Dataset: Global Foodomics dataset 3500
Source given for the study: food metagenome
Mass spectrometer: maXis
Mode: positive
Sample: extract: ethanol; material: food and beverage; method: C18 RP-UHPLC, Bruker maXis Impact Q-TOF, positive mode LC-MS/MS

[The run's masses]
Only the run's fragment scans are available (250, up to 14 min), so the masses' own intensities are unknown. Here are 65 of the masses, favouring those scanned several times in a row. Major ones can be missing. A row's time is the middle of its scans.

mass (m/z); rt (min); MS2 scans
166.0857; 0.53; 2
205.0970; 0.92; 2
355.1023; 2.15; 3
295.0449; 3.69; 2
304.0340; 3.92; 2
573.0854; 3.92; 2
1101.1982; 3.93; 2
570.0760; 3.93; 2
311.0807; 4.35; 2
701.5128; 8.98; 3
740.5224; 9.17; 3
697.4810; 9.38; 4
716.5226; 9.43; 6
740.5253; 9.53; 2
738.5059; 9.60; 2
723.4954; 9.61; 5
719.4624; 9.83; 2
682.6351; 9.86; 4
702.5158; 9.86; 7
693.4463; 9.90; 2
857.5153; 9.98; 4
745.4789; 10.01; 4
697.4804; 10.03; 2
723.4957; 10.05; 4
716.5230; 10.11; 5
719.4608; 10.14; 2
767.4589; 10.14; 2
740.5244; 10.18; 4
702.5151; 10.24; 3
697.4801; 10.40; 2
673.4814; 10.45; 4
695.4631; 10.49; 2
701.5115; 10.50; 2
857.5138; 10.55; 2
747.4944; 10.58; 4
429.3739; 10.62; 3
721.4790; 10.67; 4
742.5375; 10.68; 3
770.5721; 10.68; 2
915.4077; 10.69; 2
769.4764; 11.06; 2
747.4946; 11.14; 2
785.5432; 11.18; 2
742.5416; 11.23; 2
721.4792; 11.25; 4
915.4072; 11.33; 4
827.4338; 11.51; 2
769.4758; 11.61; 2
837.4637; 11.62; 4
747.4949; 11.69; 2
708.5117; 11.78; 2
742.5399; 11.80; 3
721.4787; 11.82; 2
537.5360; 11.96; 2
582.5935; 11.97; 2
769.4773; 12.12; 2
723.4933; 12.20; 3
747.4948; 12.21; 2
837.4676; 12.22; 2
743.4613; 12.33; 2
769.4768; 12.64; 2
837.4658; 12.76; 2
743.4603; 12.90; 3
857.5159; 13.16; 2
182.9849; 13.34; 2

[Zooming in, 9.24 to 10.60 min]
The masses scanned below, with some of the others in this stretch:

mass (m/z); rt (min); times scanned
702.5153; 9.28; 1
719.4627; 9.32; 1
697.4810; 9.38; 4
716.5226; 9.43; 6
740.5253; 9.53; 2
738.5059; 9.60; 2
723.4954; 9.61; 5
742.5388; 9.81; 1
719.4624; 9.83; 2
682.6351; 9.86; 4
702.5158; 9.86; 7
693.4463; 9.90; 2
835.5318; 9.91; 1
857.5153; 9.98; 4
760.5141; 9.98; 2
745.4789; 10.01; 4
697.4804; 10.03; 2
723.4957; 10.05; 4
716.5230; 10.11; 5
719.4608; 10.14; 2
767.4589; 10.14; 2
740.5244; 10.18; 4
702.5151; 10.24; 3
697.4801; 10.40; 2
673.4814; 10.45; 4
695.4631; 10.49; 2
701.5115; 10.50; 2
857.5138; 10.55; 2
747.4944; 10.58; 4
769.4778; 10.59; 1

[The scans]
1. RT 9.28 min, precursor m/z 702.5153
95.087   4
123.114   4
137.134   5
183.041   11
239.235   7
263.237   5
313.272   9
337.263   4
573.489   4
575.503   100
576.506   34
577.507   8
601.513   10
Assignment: [M+H]+ of C39H73O8P; a weak lead is 1-palmitoyl-2-linoleoyl-glycero-3-phosphoethanol, CCCCCC=CCC=CCCCCCCCC(=O)OC(COC(=O)CCCCCCCCCCCCCCC)COP(=O)(O)OCC or something close to it. Class: Glycerophospholipids. What was isolated is the M+1 isotope of that ion.

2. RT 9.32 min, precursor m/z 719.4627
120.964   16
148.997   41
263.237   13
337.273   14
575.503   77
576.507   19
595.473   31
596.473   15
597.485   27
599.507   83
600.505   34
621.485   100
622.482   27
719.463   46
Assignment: Ion C39H69NaO8P+, likely [M+Na]+ of C39H69O8P; structure open.
Fragment ions:
  148.997 = C2H7NaO4P+
  597.485 = C37H66NaO4+
  621.485 = C39H66NaO4+
  719.463 = C39H69NaO8P+ precursor

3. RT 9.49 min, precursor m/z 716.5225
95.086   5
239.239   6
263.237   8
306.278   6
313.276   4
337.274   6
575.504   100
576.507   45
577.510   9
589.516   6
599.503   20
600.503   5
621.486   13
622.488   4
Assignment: PE 34:2, C39H74NO8P, [M+H]+; phosphatidylethanolamine by its class-specific fragments.
Fragment ions:
  95.086 = C7H11+
  306.278 = C20H36NO+
  337.274 = C21H37O3+
  575.504 = C37H67O4+
  589.516 = C38H69O4+
  621.486 = C34H70O7P+

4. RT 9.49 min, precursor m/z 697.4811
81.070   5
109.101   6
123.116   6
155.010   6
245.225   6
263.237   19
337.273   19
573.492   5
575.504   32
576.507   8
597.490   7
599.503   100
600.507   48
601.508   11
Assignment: Appears at about the same time as scan 2, and together they fit one molecule, C39H69O8P, as [M+Na]+ there and [M+H]+ here. A weak lead: PA 36:4, C39H69O8P, [M+H]+.
Fragment ions:
  81.070 = C6H9+
  109.101 = C8H13+
  155.010 = C3H8O5P+
  245.225 = C18H29+
  337.273 = C21H37O3+
  575.504 = C37H67O4+
  597.490 = C39H65O4+
  599.503 = C39H67O4+

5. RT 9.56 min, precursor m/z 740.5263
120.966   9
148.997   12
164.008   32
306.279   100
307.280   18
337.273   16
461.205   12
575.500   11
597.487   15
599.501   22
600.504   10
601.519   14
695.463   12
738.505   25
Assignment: [M+H]+ of C41H74NO8P; a weak lead is LNAPE 18:2/N-18:2, CCCCCC=CCC=CCCCCCCCC(=O)NCCOP(=O)(O)OCC(O)COC(=O)CCCCCCCC=CCC=CCCCCC or something close to it. Class: Glycerophospholipids.
Fragment ions:
  306.279 = C20H36NO+
  337.273 = C21H37O3+
  599.501 = C39H67O4+
  601.519 = C39H69O4+
  695.463 = C39H68O8P+

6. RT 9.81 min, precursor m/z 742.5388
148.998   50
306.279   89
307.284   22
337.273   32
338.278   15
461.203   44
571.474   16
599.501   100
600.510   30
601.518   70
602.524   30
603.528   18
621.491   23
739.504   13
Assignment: [M+H]+ of PE 36:3, C41H76NO8P (rule-based lipid annotation).
Fragment ions:
  306.279 = C20H36NO+
  337.273 = C21H37O3+
  571.474 = C37H63O4+
  599.501 = C39H67O4+
  600.510 = C35H71NO4P+
  601.518 = C39H69O4+
  621.491 = C37H68NO4P+•

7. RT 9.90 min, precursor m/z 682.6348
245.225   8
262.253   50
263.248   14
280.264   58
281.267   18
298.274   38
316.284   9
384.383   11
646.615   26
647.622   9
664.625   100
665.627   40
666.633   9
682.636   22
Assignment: Ion C42H84NO5+, likely [M+H]+ of C42H83NO5; structure open. Class: Sphingolipids.
Fragment ions:
  245.225 = C18H29+
  262.253 = C18H32N+
  280.264 = C18H34NO+
  298.274 = C18H36NO2+
  316.284 = C18H38NO3+
  384.383 = C24H50NO2+
  646.615 = C42H80NO3+
  664.625 = C42H82NO4+
  682.636 = C42H84NO5+ precursor

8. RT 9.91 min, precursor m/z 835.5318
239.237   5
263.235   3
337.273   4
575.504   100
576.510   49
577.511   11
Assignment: A weak lead: PI 34:2, C43H79O13P, [M+H]+.
Fragment ions:
  239.237 = C16H31O+
  575.504 = C37H67O4+

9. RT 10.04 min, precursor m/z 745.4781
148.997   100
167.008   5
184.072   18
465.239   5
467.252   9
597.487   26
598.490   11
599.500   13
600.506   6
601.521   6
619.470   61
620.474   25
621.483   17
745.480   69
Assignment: Ion C41H71NaO8P+, likely [M+Na]+ of C41H71O8P; structure open. Class: Glycerophospholipids.
Fragment ions:
  148.997 = C2H7NaO4P+
  167.008 = C2H9NaO5P+
  467.252 = C23H41NaO6P+
  601.521 = C39H69O4+
  621.483 = C39H66NaO4+
  745.480 = C41H71NaO8P+ precursor

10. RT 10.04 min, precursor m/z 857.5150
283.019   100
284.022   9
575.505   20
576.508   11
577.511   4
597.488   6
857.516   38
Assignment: Elutes with scan 8, and the two masses fit one molecule, C43H79O13P, as [M+H]+ there and [M+Na]+ here. So this ion is probably C43H79NaO13P+.
Fragment ions:
  283.019 = C6H13NaO9P+
  575.505 = C37H67O4+
  857.516 = C43H79NaO13P+ precursor

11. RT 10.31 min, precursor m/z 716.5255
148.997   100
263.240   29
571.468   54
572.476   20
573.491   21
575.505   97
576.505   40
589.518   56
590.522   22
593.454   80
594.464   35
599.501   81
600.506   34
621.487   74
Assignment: phosphatidylethanolamine; PE 34:2; C39H74NO8P; [M+H]+. Only the total of carbons and double bonds is known.
Fragment ions:
  575.505 = C37H67O4+
  589.518 = C38H69O4+
  593.454 = C32H66O7P+
  594.464 = C35H65NO4P+
  621.487 = C34H70O7P+

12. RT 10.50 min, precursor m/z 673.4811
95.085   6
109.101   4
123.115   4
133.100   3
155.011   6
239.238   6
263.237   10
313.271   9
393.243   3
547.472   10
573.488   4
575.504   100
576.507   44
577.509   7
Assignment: Ion C37H70O8P+, likely [M+H]+ of C37H69O8P; structure open. Class: Glycerophospholipids.
Fragment ions:
  95.085 = C7H11+
  109.101 = C8H13+
  155.011 = C3H8O5P+
  239.238 = C16H31O+
  547.472 = C35H63O4+
  573.488 = C37H65O4+
  575.504 = C37H67O4+

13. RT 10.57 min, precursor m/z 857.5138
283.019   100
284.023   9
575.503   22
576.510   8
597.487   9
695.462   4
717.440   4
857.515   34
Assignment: Ion C43H79NaO13P+, likely [M+Na]+ of C43H79O13P; structure open. Class: Glycerophospholipids.
Fragment ions:
  283.019 = C6H13NaO9P+
  695.462 = C37H69NaO8P+
  857.515 = C43H79NaO13P+ precursor

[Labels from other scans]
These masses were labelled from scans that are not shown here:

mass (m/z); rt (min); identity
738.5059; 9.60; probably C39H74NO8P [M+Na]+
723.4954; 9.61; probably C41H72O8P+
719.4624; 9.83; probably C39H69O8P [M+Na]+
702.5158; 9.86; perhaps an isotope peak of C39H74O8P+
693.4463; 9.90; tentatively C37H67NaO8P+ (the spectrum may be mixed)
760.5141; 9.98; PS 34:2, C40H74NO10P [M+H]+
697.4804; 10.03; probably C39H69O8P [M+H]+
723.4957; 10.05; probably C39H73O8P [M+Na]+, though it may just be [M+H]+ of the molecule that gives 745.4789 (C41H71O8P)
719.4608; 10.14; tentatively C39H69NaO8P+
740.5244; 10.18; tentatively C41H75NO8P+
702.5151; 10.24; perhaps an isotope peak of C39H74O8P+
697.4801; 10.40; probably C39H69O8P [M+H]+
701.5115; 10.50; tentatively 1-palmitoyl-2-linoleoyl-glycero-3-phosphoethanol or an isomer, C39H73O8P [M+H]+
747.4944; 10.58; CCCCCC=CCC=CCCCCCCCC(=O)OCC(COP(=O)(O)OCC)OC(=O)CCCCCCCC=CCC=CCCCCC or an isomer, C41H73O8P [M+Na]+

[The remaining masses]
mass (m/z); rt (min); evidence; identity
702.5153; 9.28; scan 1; perhaps an isotope peak of C39H74O8P+
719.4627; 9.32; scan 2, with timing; probably [M+Na]+ of the molecule that gives 697.4810 (tentatively PA 36:4)
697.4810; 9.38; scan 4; tentatively PA 36:4, C39H69O8P [M+H]+
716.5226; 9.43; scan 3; PE 34:2, C39H74NO8P [M+H]+
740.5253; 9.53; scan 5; tentatively LNAPE 18:2/N-18:2 or an isomer, C41H74NO8P [M+H]+
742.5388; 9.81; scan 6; PE 36:3, C41H76NO8P [M+H]+
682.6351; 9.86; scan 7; probably C42H83NO5 [M+H]+
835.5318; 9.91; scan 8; tentatively PI 34:2, C43H79O13P [M+H]+
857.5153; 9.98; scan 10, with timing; probably [M+Na]+ of the molecule that gives 835.5318 (tentatively PI 34:2)
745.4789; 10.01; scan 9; probably C41H71O8P [M+Na]+
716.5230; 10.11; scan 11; PE 34:2, C39H74NO8P [M+H]+
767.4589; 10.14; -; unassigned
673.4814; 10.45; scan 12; probably C37H69O8P [M+H]+
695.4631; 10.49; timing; probably [M+Na]+ of the molecule that gives 673.4814 (C37H69O8P)
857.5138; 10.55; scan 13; probably C43H79O13P [M+Na]+
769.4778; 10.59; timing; probably [M+2Na-H]+ of the molecule that gives 747.4944 (C41H73O8P)

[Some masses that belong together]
- At 9.38 min, 2 masses probably come from one molecule, tentatively PA 36:4 (C39H69O8P): 697.4810 [M+H]+ and 719.4627 [M+Na]+.
- At 9.91 min, 2 masses probably come from one molecule, tentatively PI 34:2 (C43H79O13P): 835.5318 [M+H]+ and 857.5153 [M+Na]+.
- At 10.45 min, 2 masses probably come from one molecule, C37H69O8P: 673.4814 [M+H]+ and 695.4631 [M+Na]+.
- At 10.58 min, 2 masses probably come from one molecule, CCCCCC=CCC=CCCCCCCCC(=O)OCC(COP(=O)(O)OCC)OC(=O)CCCCCCCC=CCC=CCCCCC or an isomer (C41H73O8P): 747.4944 [M+Na]+ and 769.4778 [M+2Na-H]+.